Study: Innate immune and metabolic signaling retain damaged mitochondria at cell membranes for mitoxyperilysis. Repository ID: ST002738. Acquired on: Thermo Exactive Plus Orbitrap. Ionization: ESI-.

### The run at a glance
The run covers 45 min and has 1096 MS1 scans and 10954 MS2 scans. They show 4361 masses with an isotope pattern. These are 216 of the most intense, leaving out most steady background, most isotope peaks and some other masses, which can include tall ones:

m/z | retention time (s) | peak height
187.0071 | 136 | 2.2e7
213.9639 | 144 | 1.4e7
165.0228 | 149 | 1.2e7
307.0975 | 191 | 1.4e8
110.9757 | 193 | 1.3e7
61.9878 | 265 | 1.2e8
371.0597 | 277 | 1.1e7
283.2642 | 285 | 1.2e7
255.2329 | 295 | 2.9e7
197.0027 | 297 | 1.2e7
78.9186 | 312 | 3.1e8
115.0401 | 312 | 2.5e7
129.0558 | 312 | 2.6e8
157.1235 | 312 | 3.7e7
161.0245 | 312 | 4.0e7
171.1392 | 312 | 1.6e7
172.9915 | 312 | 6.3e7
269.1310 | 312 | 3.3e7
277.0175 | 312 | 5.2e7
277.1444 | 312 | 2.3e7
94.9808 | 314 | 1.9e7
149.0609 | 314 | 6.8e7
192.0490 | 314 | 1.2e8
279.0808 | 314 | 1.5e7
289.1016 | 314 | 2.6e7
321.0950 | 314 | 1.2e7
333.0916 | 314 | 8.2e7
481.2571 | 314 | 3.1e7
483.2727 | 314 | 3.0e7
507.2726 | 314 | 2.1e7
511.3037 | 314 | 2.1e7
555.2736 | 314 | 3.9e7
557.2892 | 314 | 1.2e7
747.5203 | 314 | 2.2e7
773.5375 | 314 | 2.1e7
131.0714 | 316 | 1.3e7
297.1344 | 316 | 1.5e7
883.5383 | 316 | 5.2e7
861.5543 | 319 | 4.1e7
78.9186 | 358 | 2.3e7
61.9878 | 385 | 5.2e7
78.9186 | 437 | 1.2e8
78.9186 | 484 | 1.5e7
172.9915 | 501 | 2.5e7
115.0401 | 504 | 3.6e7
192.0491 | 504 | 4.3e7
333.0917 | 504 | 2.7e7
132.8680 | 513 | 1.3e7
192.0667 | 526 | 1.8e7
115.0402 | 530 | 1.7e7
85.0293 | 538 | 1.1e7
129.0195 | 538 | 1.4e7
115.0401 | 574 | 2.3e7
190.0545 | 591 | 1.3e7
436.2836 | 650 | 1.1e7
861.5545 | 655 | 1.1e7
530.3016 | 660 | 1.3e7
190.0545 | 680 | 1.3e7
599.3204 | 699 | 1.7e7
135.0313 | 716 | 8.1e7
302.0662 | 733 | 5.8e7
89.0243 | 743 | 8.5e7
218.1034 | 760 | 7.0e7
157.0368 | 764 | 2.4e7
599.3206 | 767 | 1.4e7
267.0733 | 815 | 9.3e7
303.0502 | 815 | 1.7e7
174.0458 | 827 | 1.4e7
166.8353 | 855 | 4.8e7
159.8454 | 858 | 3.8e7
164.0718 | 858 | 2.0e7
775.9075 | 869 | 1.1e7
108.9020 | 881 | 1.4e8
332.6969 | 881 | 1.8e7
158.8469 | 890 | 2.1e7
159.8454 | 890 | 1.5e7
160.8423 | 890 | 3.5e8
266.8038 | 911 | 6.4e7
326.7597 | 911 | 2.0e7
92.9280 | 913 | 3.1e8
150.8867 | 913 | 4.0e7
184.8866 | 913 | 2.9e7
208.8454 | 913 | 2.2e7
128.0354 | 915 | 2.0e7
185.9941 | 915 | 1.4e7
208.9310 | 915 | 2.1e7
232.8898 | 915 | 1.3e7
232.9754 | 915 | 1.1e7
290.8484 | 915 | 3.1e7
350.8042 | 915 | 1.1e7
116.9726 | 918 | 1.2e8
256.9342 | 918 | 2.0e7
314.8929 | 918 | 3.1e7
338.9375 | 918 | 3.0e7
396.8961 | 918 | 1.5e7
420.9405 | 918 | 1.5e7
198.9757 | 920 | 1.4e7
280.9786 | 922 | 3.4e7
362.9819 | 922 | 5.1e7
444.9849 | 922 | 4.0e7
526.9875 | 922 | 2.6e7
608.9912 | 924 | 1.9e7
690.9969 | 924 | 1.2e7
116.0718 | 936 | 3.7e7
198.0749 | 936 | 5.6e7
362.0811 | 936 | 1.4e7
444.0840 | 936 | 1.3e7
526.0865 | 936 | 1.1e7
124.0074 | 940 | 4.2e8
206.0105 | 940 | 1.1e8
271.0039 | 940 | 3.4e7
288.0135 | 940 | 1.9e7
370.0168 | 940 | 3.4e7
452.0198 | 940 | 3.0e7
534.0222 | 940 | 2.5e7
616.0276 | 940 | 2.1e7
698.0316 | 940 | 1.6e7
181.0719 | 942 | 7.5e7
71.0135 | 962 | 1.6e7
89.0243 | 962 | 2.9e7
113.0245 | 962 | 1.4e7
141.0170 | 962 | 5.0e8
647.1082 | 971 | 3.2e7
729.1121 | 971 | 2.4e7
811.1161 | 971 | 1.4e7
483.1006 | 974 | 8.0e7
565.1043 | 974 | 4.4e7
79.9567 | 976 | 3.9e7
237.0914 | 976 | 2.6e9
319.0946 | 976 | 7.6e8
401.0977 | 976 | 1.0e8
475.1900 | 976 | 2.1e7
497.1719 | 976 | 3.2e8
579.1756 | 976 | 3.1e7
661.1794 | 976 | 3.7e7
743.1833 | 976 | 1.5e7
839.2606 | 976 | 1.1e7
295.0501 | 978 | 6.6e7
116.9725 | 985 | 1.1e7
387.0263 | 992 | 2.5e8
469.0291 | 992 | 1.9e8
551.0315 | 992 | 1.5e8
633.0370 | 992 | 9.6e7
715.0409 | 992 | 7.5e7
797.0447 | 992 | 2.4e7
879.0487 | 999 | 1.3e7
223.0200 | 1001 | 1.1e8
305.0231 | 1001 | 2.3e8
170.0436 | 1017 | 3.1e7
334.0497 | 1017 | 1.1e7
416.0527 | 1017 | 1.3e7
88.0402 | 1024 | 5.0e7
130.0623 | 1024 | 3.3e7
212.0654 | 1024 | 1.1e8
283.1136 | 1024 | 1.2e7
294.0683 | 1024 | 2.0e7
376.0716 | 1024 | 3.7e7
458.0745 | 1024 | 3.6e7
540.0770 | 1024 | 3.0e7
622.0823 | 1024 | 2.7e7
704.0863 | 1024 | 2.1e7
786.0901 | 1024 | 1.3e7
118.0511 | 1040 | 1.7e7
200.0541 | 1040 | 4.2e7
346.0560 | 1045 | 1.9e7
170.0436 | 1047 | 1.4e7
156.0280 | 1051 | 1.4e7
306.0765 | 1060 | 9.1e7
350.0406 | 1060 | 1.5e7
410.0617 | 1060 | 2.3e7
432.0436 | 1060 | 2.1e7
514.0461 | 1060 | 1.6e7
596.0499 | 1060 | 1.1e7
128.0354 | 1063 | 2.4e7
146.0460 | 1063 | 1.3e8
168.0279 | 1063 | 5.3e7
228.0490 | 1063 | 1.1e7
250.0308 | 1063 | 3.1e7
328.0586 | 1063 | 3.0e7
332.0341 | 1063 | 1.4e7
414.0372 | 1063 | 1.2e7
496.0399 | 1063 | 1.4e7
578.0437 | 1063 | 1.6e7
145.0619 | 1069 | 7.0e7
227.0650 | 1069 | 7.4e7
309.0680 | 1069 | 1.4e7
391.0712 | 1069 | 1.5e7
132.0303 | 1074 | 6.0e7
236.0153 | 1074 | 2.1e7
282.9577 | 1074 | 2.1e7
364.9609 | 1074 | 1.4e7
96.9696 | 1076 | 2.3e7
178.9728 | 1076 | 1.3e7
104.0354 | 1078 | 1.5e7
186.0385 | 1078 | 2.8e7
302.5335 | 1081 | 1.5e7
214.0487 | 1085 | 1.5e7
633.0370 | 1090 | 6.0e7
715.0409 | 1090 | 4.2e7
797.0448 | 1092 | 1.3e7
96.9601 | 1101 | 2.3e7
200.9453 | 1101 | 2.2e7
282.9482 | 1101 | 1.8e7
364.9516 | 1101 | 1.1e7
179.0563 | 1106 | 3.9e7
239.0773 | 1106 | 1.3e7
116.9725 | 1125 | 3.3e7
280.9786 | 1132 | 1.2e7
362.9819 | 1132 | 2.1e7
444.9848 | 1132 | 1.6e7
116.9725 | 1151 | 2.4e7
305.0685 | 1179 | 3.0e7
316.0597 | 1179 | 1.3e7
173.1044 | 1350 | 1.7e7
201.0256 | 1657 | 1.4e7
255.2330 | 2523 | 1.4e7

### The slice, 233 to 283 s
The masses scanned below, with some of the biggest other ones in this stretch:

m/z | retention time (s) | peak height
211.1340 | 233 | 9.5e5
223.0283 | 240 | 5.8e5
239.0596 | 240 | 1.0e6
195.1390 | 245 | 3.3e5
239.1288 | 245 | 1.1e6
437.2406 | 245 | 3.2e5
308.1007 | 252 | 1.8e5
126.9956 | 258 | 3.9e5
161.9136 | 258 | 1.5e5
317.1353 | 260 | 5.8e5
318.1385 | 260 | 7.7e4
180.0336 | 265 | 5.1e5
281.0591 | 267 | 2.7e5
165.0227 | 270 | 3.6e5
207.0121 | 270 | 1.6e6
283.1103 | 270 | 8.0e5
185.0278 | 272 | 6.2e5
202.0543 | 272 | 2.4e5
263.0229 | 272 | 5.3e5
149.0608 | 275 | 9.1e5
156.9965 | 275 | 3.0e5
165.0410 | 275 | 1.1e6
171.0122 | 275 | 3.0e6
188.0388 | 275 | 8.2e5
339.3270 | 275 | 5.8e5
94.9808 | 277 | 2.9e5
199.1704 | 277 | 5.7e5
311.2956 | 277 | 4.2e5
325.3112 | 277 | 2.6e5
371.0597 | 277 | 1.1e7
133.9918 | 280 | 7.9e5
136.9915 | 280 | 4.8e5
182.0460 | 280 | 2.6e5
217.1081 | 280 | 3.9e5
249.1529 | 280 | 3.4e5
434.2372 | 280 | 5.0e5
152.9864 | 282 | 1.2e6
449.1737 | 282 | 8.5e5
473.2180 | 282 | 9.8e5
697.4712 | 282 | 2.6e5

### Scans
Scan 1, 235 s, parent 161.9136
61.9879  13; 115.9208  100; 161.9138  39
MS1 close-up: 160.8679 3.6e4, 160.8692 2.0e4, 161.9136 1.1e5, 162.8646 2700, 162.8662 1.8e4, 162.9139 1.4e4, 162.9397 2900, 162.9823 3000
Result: Likely inorganic or metal-containing ion. Confidence 0.65.

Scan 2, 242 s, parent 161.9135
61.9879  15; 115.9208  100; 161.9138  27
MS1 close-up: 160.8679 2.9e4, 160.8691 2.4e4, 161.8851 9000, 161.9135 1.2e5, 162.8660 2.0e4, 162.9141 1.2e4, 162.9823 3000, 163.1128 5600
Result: Likely inorganic or metal-containing ion. Confidence 0.65.

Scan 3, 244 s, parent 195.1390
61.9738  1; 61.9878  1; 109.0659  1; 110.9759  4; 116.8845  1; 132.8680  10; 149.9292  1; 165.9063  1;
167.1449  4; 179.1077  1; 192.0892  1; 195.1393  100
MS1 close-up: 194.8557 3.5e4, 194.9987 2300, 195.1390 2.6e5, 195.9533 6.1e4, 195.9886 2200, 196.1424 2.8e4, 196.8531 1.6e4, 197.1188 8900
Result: Best ion formula, uncertain: C12H19O2-.

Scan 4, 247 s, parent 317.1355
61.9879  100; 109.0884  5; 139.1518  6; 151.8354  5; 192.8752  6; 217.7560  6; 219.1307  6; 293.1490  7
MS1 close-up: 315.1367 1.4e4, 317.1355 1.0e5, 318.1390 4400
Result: Best ion formula, uncertain: C13H21N2O7-. This scan alone may not settle the call. Confidence 0.69.

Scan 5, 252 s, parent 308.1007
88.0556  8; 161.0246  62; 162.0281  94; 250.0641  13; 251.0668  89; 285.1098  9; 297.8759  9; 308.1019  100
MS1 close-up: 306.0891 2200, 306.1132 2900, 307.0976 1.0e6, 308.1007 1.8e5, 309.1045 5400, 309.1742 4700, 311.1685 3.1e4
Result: Composition C19H15O4-; not identified further. The selected precursor is its M+1 isotope peak.

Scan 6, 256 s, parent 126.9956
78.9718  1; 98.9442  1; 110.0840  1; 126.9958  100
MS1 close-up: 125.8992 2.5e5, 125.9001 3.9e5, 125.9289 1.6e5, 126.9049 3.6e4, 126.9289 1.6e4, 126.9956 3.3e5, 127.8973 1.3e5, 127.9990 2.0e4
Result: Best ion formula, uncertain: C5H4O2P-.

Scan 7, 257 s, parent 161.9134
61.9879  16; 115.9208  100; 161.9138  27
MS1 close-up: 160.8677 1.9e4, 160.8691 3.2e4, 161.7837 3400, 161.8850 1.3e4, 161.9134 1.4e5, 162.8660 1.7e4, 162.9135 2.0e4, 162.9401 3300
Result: Likely inorganic or metal-containing ion. Confidence 0.80.

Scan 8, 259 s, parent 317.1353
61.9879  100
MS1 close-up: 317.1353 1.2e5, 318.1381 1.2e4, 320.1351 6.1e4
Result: Best ion formula, uncertain: C13H21N2O7-. Confidence 0.76.

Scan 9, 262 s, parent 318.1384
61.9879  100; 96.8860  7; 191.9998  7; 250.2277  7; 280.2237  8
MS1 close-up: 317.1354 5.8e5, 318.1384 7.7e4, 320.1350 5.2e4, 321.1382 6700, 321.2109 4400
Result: Best ion formula, uncertain: C13H21N2O7-. The selected precursor is its M+1 isotope peak. Confidence 0.74.

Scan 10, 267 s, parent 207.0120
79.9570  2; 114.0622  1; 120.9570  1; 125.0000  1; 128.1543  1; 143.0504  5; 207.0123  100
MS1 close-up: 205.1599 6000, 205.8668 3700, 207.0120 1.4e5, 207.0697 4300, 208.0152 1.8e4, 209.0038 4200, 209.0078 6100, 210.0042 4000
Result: [M-H]- of C10H8O3S; best candidate, uncertain: 2-Naphthalenesulfonic acid, O=S(=O)(O)c1ccc2ccccc2c1. Confidence 0.56.
Ranked candidates for C10H8O3S [M-H]-: 2-Naphthalenesulfonic acid, O=S(=O)(O)c1ccc2ccccc2c1 56%; 1-naphthalenesulfonate, O=S(=O)(O)c1cccc2ccccc12 40%; something else 4%
Peak assignments: m/z 207.0123 C10H7O3S- precursor; m/z 143.0504 C10H7O- (loss of O2S)

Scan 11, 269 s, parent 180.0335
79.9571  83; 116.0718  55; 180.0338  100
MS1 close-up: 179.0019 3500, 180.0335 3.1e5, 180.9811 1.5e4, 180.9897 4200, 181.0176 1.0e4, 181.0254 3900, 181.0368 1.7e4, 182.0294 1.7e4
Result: [M-H]- of C5H11NO4S; best candidate, uncertain: Acamprosate, CC(=O)NCCCS(=O)(=O)O. Confidence 0.56.
Ranked candidates for C5H11NO4S [M-H]-: Acamprosate, CC(=O)NCCCS(=O)(=O)O 56%; 2-(propanoylamino)ethanesulfonic acid, CCC(=O)NCCS(=O)(=O)O 14%; something else 30%
Peak assignments: m/z 180.0338 C5H10NO4S- precursor; m/z 116.0718 C5H10NO2- (loss of O2S)

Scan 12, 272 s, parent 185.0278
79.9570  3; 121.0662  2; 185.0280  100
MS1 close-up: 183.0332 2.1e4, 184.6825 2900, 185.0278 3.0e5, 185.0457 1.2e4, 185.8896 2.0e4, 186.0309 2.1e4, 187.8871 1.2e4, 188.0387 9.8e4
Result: Ion C8H9O3S-, likely [M-H]- of C8H10O3S; structure open. Confidence 0.91.
Ranked candidates for C8H10O3S [M-H]-: 2-ethylbenzenesulfonic acid, CCc1ccccc1S(=O)(=O)O 38%; 4-ethylphenylsulfonic acid, CCc1ccc(S(=O)(=O)O)cc1 13%; something else 49%
Peak assignments: m/z 185.0280 C8H9O3S- precursor; m/z 121.0662 C8H9O- (loss of O2S)

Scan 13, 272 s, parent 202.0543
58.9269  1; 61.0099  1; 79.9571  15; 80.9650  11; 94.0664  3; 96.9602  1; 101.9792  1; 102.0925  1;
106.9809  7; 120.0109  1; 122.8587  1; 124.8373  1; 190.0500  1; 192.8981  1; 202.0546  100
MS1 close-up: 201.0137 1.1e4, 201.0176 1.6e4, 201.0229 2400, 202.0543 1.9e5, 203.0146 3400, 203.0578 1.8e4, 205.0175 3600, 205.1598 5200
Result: Tentatively 2-(2,5-dimethylpyrrol-1-yl)ethanesulfonic acid, Cc1ccc(C)n1CCS(=O)(=O)O or a related isomer (C8H13NO3S, [M-H]-). Confidence 0.51.
Ranked candidates for C8H13NO3S [M-H]-: 2-(2,5-dimethylpyrrol-1-yl)ethanesulfonic acid, Cc1ccc(C)n1CCS(=O)(=O)O 46%; something else 54%
Peak assignments: m/z 202.0546 C8H12NO3S- precursor; m/z 106.9809 C2H3O3S- (loss of C6H9N); m/z 102.0925 C5H12NO- (loss of C3O2S); m/z 94.0664 C6H8N- (loss of C2H4O3S); m/z 80.9650 HO3S- (loss of C8H11N)

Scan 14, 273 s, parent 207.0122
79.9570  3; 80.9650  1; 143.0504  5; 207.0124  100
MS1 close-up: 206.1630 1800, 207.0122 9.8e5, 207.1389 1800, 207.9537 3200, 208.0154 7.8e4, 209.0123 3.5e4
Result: Ion C10H7O3S-, likely [M-H]- of C10H8O3S; structure open. Confidence 1.00.
Peak assignments: m/z 207.0124 C10H7O3S- precursor; m/z 143.0504 C10H7O- (loss of O2S); m/z 80.9650 HO3S- (loss of C10H6)

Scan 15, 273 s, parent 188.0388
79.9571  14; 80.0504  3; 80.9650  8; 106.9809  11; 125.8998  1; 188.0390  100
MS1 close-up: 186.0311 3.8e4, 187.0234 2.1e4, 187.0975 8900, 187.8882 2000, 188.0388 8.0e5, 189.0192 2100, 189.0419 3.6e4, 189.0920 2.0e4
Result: Composition C7H10NO3S-; not identified further. Confidence 1.00.
Peak assignments: m/z 188.0390 C7H10NO3S- precursor; m/z 106.9809 C2H3O3S- (loss of C5H7N); m/z 80.9650 HO3S- (loss of C7H9N); m/z 80.0504 C5H6N- (loss of C2H4O3S)

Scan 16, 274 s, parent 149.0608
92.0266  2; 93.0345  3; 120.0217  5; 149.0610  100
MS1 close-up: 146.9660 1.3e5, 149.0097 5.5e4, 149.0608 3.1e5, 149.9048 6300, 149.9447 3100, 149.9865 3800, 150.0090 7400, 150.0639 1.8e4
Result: Ion C9H9O2-, likely [M-H]- of C9H10O2; structure open. Confidence 0.90.
Ranked candidates for C9H10O2 [M-H]-: 4'-Hydroxypropiophenone, CCC(=O)c1ccc(O)cc1 21%; 2-[(Z)-1-hydroxyprop-1-enyl]phenol, CC=C(O)c1ccccc1O 14%; something else 65%
Peak assignments: m/z 149.0610 C9H9O2- precursor; m/z 120.0217 C7H4O2-•; m/z 93.0345 C6H5O- (loss of C3H4O); m/z 92.0266 C6H4O-•

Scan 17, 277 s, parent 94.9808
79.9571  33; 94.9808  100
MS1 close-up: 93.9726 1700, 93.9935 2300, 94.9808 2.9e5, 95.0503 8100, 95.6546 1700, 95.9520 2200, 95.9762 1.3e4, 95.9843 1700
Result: [M-H]- of CH4O3S; best candidate, uncertain: Methanesulfonic acid, CS(=O)(=O)O. Confidence 0.60.
Ranked candidates for CH4O3S [M-H]-: Methanesulfonic acid, CS(=O)(=O)O 60%; something else 40%

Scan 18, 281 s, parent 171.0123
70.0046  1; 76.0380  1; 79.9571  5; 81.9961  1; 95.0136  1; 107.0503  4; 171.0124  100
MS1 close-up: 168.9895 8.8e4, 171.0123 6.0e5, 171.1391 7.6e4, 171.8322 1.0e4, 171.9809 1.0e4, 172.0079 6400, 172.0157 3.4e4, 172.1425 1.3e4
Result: [M-H]- of C7H8O3S; best candidate, uncertain: p-Toluenesulfonic acid, Cc1ccc(S(=O)(=O)O)cc1. Confidence 0.56.
Ranked candidates for C7H8O3S [M-H]-: p-Toluenesulfonic acid, Cc1ccc(S(=O)(=O)O)cc1 56%; 2-Methylbenzenesulfonic acid, Cc1ccccc1S(=O)(=O)O 22%; 3-methylbenzenesulfonic acid, Cc1cccc(S(=O)(=O)O)c1 7%; something else 15%
Peak assignments: m/z 171.0124 C7H7O3S- precursor; m/z 107.0503 C7H7O- (loss of O2S); m/z 95.0136 C5H3O2- (loss of C2H4OS)

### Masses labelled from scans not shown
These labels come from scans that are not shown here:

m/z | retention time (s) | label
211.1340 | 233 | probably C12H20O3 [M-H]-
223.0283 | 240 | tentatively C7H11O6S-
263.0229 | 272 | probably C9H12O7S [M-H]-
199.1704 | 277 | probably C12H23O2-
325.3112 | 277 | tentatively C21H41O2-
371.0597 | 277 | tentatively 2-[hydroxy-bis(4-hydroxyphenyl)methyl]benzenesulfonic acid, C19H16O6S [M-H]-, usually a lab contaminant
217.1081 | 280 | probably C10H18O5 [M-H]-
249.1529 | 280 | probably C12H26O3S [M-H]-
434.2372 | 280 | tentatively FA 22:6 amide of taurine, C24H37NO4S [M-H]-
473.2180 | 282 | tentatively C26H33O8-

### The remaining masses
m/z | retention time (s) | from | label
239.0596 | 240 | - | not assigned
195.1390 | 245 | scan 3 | tentatively C12H19O2-
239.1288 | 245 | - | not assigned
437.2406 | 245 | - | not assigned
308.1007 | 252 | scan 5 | perhaps an isotope peak of C19H15O4-
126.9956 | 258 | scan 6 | tentatively C5H4O2P-
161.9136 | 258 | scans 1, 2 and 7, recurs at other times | probably an inorganic or metal-containing ion (perhaps background, or a peak's tail)
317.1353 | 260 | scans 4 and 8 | tentatively C13H21N2O7-
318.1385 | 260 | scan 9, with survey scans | probably an isotope peak of 317.1353
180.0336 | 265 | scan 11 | tentatively Acamprosate, C5H11NO4S [M-H]-
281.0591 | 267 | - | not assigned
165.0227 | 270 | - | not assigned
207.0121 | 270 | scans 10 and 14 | tentatively 2-Naphthalenesulfonic acid, C10H8O3S [M-H]-, usually a lab contaminant
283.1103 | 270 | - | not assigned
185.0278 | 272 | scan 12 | probably C8H10O3S [M-H]-
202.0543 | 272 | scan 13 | tentatively 2-(2,5-dimethylpyrrol-1-yl)ethanesulfonic acid or an isomer, C8H13NO3S [M-H]-
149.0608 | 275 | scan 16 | probably C9H10O2 [M-H]-
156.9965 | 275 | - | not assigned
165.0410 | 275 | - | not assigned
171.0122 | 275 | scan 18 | tentatively p-Toluenesulfonic acid, C7H8O3S [M-H]-, usually a lab contaminant
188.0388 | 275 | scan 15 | C7H10NO3S-
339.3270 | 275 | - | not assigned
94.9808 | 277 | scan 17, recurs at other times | tentatively Methanesulfonic acid, CH4O3S [M-H]-, usually a lab contaminant (perhaps background, or a peak's tail)
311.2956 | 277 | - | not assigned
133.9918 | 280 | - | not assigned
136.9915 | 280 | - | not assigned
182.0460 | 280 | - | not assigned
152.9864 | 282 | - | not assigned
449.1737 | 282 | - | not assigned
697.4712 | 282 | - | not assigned